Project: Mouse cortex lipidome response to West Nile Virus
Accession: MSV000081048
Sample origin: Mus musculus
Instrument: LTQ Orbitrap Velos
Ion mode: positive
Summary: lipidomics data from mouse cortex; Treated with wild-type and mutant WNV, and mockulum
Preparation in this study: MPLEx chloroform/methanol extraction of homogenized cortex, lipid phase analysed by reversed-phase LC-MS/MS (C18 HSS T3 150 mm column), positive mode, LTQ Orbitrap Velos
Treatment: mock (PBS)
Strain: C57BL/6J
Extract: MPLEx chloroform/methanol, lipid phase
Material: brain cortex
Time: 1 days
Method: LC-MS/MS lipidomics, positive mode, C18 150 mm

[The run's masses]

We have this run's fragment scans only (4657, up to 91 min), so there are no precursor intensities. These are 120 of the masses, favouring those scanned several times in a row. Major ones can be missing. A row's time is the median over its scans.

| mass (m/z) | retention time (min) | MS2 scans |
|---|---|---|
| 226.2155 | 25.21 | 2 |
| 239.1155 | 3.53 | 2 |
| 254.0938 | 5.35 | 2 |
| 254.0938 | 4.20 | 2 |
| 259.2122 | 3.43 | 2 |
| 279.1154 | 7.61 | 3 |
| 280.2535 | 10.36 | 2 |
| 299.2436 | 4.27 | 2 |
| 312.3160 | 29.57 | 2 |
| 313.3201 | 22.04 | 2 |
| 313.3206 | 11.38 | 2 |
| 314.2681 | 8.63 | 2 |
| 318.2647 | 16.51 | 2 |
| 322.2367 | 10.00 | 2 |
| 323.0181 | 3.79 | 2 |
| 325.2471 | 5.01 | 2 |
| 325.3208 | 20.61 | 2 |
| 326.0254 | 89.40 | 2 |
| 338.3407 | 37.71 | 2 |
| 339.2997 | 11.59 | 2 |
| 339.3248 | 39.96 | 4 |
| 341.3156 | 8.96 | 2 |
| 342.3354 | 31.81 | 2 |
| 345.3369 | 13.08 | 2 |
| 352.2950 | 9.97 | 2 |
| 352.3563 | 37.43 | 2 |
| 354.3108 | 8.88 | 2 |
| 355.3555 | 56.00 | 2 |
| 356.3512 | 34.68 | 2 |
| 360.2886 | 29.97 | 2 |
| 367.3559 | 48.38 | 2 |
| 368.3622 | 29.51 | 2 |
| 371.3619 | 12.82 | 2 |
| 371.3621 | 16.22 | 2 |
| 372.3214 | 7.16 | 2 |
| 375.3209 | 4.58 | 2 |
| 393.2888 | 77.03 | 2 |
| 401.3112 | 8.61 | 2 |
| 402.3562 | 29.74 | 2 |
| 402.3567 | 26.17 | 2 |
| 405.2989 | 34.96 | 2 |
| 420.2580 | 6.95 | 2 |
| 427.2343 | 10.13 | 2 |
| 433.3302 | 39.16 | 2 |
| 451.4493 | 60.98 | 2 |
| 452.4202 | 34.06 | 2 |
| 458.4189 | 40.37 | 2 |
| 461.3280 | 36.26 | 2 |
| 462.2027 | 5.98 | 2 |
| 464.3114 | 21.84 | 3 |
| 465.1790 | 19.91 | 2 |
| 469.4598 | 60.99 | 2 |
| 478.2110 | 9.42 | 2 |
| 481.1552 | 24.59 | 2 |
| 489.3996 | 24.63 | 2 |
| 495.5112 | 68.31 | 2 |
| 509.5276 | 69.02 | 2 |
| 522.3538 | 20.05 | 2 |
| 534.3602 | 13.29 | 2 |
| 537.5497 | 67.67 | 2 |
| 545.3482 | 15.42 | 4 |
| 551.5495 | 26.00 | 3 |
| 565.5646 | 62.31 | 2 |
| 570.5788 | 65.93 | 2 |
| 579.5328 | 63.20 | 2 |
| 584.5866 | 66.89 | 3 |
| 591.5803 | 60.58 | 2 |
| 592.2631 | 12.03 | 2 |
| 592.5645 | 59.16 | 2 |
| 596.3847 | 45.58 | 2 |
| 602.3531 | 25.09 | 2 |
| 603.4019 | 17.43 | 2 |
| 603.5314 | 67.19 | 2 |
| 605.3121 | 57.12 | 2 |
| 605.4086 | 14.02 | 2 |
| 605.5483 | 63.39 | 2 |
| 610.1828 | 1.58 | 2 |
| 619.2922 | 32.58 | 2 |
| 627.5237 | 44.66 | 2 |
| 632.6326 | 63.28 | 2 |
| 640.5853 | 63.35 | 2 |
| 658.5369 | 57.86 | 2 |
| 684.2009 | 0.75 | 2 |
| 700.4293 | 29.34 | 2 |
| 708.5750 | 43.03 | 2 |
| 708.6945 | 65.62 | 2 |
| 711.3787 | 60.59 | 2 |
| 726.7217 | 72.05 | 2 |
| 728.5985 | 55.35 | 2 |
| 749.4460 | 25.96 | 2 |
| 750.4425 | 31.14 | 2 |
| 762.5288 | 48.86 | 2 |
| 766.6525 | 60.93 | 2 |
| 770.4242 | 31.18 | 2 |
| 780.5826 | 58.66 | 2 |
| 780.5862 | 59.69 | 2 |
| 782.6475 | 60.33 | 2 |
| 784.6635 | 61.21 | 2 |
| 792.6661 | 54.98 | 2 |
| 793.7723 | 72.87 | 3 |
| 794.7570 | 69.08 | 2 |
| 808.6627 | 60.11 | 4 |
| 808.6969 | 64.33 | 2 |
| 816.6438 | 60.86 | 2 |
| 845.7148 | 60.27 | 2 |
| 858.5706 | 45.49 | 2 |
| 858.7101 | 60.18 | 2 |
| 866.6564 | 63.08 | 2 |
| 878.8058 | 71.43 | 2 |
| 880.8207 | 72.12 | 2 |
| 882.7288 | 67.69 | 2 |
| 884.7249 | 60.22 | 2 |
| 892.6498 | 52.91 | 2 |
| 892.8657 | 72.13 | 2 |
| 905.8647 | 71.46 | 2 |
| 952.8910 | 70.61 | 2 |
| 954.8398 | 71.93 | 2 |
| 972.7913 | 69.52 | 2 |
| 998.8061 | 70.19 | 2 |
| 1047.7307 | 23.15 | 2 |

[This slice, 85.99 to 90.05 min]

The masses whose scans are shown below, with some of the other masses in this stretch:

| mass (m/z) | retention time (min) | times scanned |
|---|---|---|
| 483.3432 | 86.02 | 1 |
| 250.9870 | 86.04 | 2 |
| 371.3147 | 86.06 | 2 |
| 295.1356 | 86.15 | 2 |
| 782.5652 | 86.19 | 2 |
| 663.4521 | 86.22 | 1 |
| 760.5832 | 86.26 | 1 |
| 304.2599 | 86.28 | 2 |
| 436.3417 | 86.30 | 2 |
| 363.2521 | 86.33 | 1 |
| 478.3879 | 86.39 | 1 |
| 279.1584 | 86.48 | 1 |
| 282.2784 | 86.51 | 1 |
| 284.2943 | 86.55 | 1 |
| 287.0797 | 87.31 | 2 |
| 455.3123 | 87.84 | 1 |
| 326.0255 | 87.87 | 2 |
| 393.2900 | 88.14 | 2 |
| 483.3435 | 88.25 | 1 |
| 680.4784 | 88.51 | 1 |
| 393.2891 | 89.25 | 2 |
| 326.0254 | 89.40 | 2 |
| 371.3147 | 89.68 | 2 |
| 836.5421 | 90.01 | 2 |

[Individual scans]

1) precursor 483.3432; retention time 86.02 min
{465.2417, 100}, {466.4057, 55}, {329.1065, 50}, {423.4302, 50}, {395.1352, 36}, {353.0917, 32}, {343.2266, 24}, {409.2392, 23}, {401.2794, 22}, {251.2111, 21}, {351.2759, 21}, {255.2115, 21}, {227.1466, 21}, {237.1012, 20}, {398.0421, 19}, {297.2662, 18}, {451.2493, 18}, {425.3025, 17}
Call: Tentative composition C29H48NaO4+. A better scan would help confirm this.

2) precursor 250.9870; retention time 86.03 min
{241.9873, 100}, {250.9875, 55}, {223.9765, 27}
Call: Likely inorganic or metal-containing ion.

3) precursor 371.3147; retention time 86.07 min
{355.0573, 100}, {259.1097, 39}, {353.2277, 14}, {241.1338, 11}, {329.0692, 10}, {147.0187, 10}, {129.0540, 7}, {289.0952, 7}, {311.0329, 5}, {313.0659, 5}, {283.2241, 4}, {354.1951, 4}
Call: Composition C22H43O4+; not identified further. A better scan would help confirm this. Some main peaks are unassigned, so the spectrum may be mixed.

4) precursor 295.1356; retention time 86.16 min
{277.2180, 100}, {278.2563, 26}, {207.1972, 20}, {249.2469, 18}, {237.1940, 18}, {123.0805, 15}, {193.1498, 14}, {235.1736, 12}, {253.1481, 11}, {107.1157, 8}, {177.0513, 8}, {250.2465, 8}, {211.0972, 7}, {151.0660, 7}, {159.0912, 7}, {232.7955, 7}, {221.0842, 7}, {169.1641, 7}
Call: Small ions: 123.0805 C8H11O+. Formula: undetermined. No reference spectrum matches.

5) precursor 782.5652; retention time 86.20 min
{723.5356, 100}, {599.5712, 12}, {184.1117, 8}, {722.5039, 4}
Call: Tentative composition C42H82NNaO8P+. Another ion of the same compound would help confirm this.

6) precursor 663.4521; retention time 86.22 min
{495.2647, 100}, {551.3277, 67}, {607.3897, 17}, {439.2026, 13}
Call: Likely Tris(2,4-di-tert-butylphenyl)phosphate, CC(C)(C)c1ccc(OP(=O)(Oc2ccc(C(C)(C)C)cc2C(C)(C)C)Oc2ccc(C(C)(C)C)cc2C(C)(C)C)c(C(C)(C)C)c1 (C42H63O4P, [M+H]+). Class: Organic phosphoric acids and derivatives.
Structure candidates for C42H63O4P [M+H]+, most likely first:
80% Tris(2,4-di-tert-butylphenyl)phosphate, CC(C)(C)c1ccc(OP(=O)(Oc2ccc(C(C)(C)C)cc2C(C)(C)C)Oc2ccc(C(C)(C)C)cc2C(C)(C)C)c(C(C)(C)C)c1
4% tris(3,5-ditert-butylphenyl) phosphate, CC(C)(C)c1cc(OP(=O)(Oc2cc(C(C)(C)C)cc(C(C)(C)C)c2)Oc2cc(C(C)(C)C)cc(C(C)(C)C)c2)cc(C(C)(C)C)c1
16% none of these
Peak formulas, by exact mass:
m/z 607.3897 C38H56O4P+
m/z 551.3277 C34H48O4P+
m/z 495.2647 C30H40O4P+
m/z 439.2026 C26H32O4P+

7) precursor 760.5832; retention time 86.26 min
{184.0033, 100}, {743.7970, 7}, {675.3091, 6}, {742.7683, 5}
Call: Composition C42H83NO8P+; not identified further.

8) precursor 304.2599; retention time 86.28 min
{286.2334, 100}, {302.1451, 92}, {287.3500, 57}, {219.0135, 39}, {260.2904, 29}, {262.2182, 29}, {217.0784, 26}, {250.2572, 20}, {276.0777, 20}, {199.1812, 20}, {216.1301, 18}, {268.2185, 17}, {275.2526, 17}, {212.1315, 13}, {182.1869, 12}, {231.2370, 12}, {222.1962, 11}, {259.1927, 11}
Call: Composition C18H35NNaO+; not identified further. Another ion of the same compound would help confirm this.

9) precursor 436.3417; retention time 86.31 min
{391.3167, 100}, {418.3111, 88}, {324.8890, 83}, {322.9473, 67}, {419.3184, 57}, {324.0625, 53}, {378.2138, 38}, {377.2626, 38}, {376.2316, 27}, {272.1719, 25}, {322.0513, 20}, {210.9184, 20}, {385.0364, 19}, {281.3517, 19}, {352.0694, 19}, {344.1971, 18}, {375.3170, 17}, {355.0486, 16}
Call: Tentative composition C26H46NO4+. A better scan would help confirm this.

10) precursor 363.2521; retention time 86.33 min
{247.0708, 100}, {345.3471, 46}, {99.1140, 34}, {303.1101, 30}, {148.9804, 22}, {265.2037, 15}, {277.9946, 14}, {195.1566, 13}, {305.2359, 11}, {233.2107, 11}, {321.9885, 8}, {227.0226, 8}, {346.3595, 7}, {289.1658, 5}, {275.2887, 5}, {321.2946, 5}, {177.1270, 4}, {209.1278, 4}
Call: Tentative composition C22H35O4+. Some main peaks are unassigned, so the spectrum may be mixed.

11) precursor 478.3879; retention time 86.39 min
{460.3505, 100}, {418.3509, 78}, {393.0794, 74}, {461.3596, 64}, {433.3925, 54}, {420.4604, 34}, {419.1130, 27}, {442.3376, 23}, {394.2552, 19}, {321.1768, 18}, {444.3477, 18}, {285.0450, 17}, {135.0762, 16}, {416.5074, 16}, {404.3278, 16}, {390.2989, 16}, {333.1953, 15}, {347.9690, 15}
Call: Tentative composition C29H52NO4+.

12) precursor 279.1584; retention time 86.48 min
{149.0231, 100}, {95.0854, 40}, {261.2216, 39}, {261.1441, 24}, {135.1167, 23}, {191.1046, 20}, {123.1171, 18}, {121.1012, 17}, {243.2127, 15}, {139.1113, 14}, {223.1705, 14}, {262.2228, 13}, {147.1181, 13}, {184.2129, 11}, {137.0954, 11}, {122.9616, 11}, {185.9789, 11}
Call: Likely formula C16H22O4 ([M+H]+, ion C16H23O4+). Class: Benzene and substituted derivatives.
Structure candidates for C16H22O4 [M+H]+, most likely first:
9% Dibutyl phthalate, CCCCOC(=O)c1ccccc1C(=O)OCCCC
3% Octyl hydrogen phthalate, CCCCCCCCOC(=O)c1ccccc1C(=O)O
3% Diisobutyl phthalate, CC(C)COC(=O)c1ccccc1C(=O)OCC(C)C
85% none of these
Peak formulas, by exact mass:
m/z 149.0231 C8H5O3+
m/z 139.1113 C9H15O+
m/z 137.0954 C9H13O+
m/z 135.1167 C10H15+
m/z 123.1171 C9H15+
m/z 121.1012 C9H13+
m/z 95.0854 C7H11+

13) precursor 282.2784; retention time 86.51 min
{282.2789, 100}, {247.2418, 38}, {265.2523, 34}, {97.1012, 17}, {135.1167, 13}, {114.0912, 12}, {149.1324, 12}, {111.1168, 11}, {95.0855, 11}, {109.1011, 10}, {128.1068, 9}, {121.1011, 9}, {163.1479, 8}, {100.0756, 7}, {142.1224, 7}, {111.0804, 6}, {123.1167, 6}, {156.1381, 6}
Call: Tentatively the lipid FA 18:1 amide (C18H35NO, [M+H]+).
Peak formulas, by exact mass:
m/z 282.2789 C18H36NO+ precursor
m/z 265.2523 C18H33O+
m/z 247.2418 C18H31+
m/z 156.1381 C9H18NO+
m/z 149.1324 C11H17+
m/z 142.1224 C8H16NO+
m/z 135.1167 C10H15+
m/z 128.1068 C7H14NO+
m/z 123.1167 C9H15+
m/z 121.1011 C9H13+
m/z 114.0912 C6H12NO+
m/z 111.1168 C8H15+
m/z 111.0804 C7H11O+
m/z 109.1011 C8H13+
m/z 100.0756 C5H10NO+
m/z 97.1012 C7H13+
m/z 95.0855 C7H11+

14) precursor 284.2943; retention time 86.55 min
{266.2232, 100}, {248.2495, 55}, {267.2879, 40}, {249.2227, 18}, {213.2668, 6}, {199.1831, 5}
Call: Tentative composition C18H38NO+.

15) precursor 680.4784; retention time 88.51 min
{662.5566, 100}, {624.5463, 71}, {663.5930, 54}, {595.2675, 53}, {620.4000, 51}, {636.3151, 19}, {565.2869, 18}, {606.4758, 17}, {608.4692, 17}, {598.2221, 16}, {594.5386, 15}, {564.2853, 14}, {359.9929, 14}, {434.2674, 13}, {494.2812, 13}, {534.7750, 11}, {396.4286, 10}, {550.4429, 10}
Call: Tentative composition C42H67NO4P+. Another ion of the same compound would help confirm this.

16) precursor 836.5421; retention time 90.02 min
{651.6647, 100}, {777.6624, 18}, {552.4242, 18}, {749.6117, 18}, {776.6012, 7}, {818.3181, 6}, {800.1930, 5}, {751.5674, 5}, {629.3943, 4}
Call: Tentative composition C46H79NO10P+. A better scan would help confirm this.

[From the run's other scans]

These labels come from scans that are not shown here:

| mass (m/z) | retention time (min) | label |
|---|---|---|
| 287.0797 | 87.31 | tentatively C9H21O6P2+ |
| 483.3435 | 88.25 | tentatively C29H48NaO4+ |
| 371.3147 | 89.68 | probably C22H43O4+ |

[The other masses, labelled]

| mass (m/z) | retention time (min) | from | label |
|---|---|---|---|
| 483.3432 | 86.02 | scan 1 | tentatively C29H48NaO4+ |
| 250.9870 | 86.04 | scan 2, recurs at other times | probably an inorganic or metal-containing ion (perhaps background, or a peak's tail) |
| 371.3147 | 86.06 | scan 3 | probably C22H43O4+ (the spectrum may be mixed) |
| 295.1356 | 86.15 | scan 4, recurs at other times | unknown (perhaps background, or a peak's tail) |
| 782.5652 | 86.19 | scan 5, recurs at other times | tentatively C42H82NNaO8P+ (perhaps background, or a peak's tail) |
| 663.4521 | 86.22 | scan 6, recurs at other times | likely Tris(2,4-di-tert-butylphenyl)phosphate, C42H63O4P [M+H]+, usually a lab contaminant (perhaps background, or a peak's tail) |
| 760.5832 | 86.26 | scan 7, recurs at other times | probably C42H83NO8P+ (perhaps background, or a peak's tail) |
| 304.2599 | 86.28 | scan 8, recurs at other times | probably C18H35NNaO+ (perhaps background, or a peak's tail) |
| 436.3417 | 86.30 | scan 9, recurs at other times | tentatively C26H46NO4+ (perhaps background, or a peak's tail) |
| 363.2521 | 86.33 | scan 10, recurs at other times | tentatively C22H35O4+ (the spectrum may be mixed) (perhaps background, or a peak's tail) |
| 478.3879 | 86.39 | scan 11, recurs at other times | tentatively C29H52NO4+ (perhaps background, or a peak's tail) |
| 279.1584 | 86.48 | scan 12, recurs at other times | probably C16H22O4 [M+H]+ (perhaps background, or a peak's tail) |
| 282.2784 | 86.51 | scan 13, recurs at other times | tentatively FA 18:1 amide, C18H35NO [M+H]+, usually a lab contaminant (perhaps background, or a peak's tail) |
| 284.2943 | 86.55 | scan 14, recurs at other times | tentatively C18H38NO+ (perhaps background, or a peak's tail) |
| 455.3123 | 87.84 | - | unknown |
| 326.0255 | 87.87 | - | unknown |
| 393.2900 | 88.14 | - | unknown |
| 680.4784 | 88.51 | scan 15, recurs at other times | tentatively C42H67NO4P+ (perhaps background, or a peak's tail) |
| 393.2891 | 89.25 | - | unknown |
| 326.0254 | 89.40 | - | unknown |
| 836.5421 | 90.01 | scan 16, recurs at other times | tentatively C46H79NO10P+ (perhaps background, or a peak's tail) |